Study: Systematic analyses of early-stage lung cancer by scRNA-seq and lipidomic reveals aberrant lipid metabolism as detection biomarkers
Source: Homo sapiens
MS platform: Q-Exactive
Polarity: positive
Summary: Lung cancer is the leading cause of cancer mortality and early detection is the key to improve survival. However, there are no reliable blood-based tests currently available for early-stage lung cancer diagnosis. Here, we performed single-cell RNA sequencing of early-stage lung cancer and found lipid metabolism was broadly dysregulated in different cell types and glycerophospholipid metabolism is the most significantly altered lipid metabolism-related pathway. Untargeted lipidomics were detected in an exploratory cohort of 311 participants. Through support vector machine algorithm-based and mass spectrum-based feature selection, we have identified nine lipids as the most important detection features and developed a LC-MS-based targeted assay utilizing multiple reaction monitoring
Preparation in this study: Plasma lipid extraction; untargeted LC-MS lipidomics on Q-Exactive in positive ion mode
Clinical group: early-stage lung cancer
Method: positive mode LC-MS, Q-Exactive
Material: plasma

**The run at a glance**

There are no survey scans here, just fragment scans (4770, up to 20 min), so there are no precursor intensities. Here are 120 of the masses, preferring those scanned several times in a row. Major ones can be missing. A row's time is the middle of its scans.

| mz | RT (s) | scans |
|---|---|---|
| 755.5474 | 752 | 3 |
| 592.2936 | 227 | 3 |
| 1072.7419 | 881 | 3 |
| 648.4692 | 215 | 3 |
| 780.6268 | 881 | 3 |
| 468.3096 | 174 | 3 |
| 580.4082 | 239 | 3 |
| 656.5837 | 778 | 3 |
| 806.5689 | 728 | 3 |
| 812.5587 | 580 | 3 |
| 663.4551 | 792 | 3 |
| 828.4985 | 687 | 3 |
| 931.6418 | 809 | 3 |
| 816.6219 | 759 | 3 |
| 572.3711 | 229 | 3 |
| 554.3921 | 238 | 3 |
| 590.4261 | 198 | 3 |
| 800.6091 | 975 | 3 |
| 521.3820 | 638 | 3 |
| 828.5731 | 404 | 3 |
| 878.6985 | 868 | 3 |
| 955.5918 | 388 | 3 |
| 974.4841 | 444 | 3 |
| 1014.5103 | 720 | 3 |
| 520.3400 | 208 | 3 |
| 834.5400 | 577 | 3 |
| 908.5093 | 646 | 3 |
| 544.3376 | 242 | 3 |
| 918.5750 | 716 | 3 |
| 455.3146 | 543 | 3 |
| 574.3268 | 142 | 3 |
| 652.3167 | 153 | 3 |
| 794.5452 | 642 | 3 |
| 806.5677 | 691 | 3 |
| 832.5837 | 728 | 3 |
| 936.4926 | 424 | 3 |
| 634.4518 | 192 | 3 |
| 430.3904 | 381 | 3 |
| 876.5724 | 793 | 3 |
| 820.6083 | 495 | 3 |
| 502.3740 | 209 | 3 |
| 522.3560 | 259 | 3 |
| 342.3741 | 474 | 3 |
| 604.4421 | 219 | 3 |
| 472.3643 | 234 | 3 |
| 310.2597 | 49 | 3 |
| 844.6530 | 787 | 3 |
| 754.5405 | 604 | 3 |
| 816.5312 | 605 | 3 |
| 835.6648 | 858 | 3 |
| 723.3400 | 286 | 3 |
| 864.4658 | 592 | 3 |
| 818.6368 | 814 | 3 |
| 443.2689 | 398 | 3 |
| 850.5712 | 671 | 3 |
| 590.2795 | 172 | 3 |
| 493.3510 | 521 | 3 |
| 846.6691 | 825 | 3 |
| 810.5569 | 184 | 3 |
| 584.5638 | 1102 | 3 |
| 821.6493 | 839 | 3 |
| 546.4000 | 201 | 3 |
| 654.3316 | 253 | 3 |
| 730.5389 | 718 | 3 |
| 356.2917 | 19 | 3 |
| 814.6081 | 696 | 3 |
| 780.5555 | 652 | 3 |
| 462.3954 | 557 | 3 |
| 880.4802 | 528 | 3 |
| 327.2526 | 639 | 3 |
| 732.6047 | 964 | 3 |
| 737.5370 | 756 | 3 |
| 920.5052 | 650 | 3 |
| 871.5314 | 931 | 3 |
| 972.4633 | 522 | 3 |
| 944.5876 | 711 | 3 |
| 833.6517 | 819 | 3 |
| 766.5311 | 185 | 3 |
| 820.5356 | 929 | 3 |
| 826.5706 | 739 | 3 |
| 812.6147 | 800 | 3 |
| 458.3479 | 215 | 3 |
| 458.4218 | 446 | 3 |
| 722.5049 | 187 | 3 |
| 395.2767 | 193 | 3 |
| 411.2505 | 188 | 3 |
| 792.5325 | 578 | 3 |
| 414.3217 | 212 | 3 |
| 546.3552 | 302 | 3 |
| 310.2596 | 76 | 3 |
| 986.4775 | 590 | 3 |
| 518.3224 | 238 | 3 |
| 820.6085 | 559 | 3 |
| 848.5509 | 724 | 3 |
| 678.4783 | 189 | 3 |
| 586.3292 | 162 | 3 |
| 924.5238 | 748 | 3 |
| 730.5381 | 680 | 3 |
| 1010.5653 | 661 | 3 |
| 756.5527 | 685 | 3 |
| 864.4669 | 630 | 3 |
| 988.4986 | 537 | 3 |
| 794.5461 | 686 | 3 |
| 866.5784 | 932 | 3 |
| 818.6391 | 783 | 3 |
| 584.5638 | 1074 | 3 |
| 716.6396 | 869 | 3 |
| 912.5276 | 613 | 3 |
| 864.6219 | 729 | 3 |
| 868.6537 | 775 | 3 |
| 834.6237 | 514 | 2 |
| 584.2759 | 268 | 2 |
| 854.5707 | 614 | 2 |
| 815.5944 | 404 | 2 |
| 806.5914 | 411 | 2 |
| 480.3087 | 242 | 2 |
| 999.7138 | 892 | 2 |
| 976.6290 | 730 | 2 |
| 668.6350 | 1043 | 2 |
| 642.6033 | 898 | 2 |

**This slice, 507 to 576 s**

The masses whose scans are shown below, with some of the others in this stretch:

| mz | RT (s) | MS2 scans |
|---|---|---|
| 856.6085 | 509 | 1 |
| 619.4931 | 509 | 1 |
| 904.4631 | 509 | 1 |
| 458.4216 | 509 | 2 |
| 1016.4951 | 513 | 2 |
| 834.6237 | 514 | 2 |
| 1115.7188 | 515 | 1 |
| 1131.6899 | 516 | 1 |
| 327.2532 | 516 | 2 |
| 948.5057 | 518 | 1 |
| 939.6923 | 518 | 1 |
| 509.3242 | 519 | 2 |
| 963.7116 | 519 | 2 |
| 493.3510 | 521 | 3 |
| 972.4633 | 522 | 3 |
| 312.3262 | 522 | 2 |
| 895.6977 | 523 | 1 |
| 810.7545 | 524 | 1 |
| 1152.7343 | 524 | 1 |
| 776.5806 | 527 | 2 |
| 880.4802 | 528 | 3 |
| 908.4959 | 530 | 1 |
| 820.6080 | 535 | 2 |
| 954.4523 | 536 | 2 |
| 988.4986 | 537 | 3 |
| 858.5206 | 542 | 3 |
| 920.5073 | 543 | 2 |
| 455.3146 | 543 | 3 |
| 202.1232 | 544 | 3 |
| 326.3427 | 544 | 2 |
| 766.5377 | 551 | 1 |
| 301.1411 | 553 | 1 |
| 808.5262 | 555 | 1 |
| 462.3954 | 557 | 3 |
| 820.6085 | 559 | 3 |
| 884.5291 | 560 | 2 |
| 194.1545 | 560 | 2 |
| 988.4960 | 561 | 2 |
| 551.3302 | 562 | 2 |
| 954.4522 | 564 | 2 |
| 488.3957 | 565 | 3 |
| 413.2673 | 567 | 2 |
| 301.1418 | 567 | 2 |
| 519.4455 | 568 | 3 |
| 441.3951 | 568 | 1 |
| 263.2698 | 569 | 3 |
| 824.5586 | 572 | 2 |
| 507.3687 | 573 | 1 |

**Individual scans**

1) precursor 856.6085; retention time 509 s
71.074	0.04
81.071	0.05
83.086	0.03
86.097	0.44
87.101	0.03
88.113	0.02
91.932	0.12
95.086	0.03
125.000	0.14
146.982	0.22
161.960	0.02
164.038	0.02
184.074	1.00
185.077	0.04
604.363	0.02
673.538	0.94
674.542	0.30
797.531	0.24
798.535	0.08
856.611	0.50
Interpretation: Tentative composition C45H88NNaO10P+. This ion alone may not settle the call. (p = 0.73).
Peak formulas, by exact mass: 81.071 C6H9+ | 86.097 C5H12N+ | 146.982 C2H5NaO4P+ | 797.531 C42H79NaO10P+ (loss of C3H9N) | 856.611 C45H88NNaO10P+ (precursor)

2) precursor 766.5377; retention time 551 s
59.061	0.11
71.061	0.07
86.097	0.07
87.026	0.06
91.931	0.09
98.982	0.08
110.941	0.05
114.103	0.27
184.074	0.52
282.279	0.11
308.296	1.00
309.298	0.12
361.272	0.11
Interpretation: Tentative composition C43H77NO8P+. (p = 0.74). Class: Glycerophospholipids.
Peak formulas, by exact mass: 86.097 C5H12N+ | 184.074 C5H15NO4P+ | 282.279 C18H36NO+ | 308.296 C20H38NO+

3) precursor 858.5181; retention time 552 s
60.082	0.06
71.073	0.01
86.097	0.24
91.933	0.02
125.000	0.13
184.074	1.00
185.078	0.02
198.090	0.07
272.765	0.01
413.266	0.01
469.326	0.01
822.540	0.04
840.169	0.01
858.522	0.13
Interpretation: Fragments with one fitting formula: 86.097 C5H12N+, 60.082 C3H10N+.

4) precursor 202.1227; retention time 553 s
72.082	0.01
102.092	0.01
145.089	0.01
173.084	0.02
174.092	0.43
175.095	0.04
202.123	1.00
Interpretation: Tentatively 6-ethoxy-2,4-dimethylquinoline, CCOc1ccc2nc(C)cc(C)c2c1 (C13H15NO, [M+H]+). (p = 0.66).
Peak formulas, by exact mass: 174.092 C11H12NO+ (loss of C2H4) | 202.123 C13H16NO+ (precursor)
Candidates for C13H15NO [M+H]+, with the chance of each: 66% 6-ethoxy-2,4-dimethylquinoline, CCOc1ccc2nc(C)cc(C)c2c1 | 34% not listed

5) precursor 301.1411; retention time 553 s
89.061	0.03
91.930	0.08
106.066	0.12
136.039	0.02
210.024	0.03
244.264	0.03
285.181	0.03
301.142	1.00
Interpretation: Fragments with one fitting formula: 106.066 C7H8N+, 89.061 C4H9O2+. Often a marker: 89.061 (polyethylene glycol unit); isomers are possible.

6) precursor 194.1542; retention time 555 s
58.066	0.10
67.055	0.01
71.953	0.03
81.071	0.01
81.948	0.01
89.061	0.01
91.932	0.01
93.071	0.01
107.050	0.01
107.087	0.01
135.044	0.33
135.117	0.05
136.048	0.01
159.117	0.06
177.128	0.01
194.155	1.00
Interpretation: Ion C12H20NO+, likely [M+H]+ of C12H19NO; structure open.

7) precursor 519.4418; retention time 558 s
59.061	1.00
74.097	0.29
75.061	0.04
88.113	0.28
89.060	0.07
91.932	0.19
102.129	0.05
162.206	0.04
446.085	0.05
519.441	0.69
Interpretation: The ion is C31H60NaO4+. This ion alone may not settle the call. Some main peaks are unassigned, so the spectrum may be mixed.

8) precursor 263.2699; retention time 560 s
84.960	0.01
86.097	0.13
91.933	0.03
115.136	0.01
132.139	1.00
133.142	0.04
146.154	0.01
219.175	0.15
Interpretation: Tentative composition C14H35N2O2+. (p = 0.78).
Peak formulas, by exact mass: 86.097 C5H12N+ | 132.139 C7H18NO+ (loss of C7H17NO)

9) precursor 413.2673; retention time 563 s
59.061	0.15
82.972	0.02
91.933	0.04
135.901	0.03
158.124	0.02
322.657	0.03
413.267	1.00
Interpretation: The ion is C24H38NaO4+. This scan alone may not settle the call.

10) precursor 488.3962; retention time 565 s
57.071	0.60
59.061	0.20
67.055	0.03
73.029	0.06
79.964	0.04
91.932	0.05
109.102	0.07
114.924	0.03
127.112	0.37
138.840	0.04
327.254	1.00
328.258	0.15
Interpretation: Tentative composition C27H54NO6+.
Peak formulas, by exact mass: 57.071 C4H9+ | 73.029 C3H5O2+ | 109.102 C8H13+ | 127.112 C8H15O+ | 327.254 C19H35O4+ (loss of C8H19NO2)

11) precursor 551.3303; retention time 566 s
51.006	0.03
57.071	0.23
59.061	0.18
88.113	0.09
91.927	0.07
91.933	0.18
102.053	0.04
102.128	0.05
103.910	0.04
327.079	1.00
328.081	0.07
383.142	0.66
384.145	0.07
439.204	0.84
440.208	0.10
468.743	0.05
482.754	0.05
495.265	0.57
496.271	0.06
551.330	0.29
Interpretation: Tentatively bis(2,4-ditert-butylphenyl) phenyl phosphate, CC(C)(C)c1ccc(OP(=O)(Oc2ccccc2)Oc2ccc(C(C)(C)C)cc2C(C)(C)C)c(C(C)(C)C)c1 (C34H47O4P, [M+H]+). (p = 0.68). Class: Organic phosphoric acids and derivatives.
Peak formulas, by exact mass: 57.071 C4H9+ | 327.079 C18H16O4P+ | 383.142 C22H24O4P+ (loss of C12H24) | 439.204 C26H32O4P+ (loss of C8H16) | 495.265 C30H40O4P+ (loss of C4H8) | 551.330 C34H48O4P+ (precursor)
Candidates for C34H47O4P [M+H]+, with the chance of each: 68% bis(2,4-ditert-butylphenyl) phenyl phosphate, CC(C)(C)c1ccc(OP(=O)(Oc2ccccc2)Oc2ccc(C(C)(C)C)cc2C(C)(C)C)c(C(C)(C)C)c1 | 32% not listed

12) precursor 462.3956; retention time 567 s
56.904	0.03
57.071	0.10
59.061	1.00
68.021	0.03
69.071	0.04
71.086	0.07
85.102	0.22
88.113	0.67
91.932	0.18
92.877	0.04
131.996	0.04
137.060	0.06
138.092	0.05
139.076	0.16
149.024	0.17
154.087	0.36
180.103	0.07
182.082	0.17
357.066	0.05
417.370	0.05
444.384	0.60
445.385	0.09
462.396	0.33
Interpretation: Tentative composition C29H52NO3+. This scan alone may not settle the call. (p = 0.89).
Peak formulas, by exact mass: 57.071 C4H9+ | 69.071 C5H9+ | 71.086 C5H11+ | 85.102 C6H13+ | 88.113 C5H14N+ | 137.060 C8H9O2+ | 138.092 C8H12NO+ | 139.076 C8H11O2+ | 149.024 C8H5O3+ | 154.087 C8H12NO2+ | 180.103 C10H14NO2+ | 182.082 C9H12NO3+ | 444.384 C29H50NO2+ (loss of H2O) | 462.396 C29H52NO3+ (precursor)

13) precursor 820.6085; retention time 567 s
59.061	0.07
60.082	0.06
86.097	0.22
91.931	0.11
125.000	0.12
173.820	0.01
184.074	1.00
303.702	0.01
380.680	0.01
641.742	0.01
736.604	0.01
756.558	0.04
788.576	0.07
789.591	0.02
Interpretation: Fragments with one fitting formula: 86.097 C5H12N+, 60.082 C3H10N+, 59.061 C2H7N2+.

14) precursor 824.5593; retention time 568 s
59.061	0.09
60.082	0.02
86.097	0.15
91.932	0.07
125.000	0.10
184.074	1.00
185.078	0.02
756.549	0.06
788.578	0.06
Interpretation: A weak lead: PC 36:2, C44H84NO8P, [M+K]+. This ion alone may not settle the call. (p = 0.64).
Peak formulas, by exact mass: 86.097 C5H12N+

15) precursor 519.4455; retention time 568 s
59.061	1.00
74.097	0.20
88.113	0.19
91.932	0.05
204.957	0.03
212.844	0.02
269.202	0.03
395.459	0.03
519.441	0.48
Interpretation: Fragments with one fitting formula: 88.113 C5H14N+, 74.097 C4H12N+, 59.061 C2H7N2+.

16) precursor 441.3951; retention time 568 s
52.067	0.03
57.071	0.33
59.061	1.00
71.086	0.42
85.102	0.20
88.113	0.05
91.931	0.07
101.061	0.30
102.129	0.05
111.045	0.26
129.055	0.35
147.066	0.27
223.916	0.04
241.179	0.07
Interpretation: Ion C27H53O4+, likely [M+H]+ of C27H52O4; structure open. (p = 0.90). Class: Fatty Acyls.
Peak formulas, by exact mass: 57.071 C4H9+ | 71.086 C5H11+ | 85.102 C6H13+ | 101.061 C5H9O2+ | 111.045 C6H7O2+ | 129.055 C6H9O3+ | 147.066 C6H11O4+ | 241.179 C14H25O3+
Candidates for C27H52O4 [M+H]+, with the chance of each: 14% CCCCCCCCCCCCCOC(=O)CCCCC(=O)OCCCCCCCC (in silico) | 86% not listed

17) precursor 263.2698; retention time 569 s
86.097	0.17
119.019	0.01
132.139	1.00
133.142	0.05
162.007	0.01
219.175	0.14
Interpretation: Tentative composition C14H35N2O2+. (p = 0.78).
Peak formulas, by exact mass: 86.097 C5H12N+ | 132.139 C7H18NO+ (loss of C7H17NO)

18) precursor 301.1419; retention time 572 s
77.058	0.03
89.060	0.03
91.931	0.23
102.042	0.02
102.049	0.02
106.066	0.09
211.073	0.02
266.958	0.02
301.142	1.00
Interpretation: Fragments with one fitting formula: 106.066 C7H8N+, 89.060 C4H9O2+.

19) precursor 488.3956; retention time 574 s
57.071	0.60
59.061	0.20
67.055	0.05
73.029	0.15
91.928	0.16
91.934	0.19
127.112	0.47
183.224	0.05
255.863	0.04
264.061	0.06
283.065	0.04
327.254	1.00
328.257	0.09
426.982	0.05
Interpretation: Tentative composition C27H54NO6+.
Peak formulas, by exact mass: 57.071 C4H9+ | 67.055 C5H7+ | 73.029 C3H5O2+ | 127.112 C8H15O+ | 327.254 C19H35O4+ (loss of C8H19NO2)

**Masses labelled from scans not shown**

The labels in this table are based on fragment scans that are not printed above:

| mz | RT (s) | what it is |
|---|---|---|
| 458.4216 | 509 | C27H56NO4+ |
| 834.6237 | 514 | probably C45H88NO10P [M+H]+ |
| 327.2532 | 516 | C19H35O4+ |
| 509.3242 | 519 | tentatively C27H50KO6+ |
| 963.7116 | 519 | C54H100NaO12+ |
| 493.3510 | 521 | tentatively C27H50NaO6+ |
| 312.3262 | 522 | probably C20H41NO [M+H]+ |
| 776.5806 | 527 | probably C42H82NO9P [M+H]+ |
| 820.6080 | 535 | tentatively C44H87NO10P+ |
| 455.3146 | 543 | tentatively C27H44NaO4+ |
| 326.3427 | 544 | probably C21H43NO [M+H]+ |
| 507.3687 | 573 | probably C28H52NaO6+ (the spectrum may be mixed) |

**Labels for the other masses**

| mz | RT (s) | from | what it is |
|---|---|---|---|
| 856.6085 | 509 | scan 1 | tentatively C45H88NNaO10P+ |
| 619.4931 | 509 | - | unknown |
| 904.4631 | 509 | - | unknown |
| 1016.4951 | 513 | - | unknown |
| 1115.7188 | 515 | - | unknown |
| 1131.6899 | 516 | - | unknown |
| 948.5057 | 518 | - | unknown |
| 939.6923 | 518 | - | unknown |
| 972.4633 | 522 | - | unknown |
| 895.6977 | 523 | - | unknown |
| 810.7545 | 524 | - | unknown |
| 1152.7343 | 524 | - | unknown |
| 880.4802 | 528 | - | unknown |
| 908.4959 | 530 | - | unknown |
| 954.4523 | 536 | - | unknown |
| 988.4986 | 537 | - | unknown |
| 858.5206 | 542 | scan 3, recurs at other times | unknown (perhaps background, or a peak's tail) |
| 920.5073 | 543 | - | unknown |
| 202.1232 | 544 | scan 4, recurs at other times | tentatively 6-ethoxy-2,4-dimethylquinoline, C13H15NO [M+H]+ (perhaps background, or a peak's tail) |
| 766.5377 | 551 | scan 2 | tentatively C43H77NO8P+ |
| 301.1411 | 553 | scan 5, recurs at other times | unknown (perhaps background, or a peak's tail) |
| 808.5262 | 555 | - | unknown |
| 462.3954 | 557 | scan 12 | tentatively C29H52NO3+ |
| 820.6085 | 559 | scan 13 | unknown |
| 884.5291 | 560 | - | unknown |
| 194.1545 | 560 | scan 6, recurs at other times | probably C12H19NO [M+H]+ (perhaps background, or a peak's tail) |
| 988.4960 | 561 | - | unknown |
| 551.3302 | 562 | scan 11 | tentatively bis(2,4-ditert-butylphenyl) phenyl phosphate, C34H47O4P [M+H]+, usually a lab contaminant |
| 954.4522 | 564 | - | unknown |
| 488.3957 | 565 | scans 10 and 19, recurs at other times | tentatively C27H54NO6+ (perhaps background, or a peak's tail) |
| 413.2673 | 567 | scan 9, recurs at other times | probably C24H38NaO4+ (perhaps background, or a peak's tail) |
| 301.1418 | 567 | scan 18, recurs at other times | unknown (perhaps background, or a peak's tail) |
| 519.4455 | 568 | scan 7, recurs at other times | probably C31H60NaO4+ (the spectrum may be mixed) (perhaps background, or a peak's tail) |
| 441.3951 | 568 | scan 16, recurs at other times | probably C27H52O4 [M+H]+ (perhaps background, or a peak's tail) |
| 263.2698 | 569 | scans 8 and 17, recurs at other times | tentatively C14H35N2O2+ (perhaps background, or a peak's tail) |
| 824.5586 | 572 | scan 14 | tentatively PC 36:2, C44H84NO8P [M+K]+ |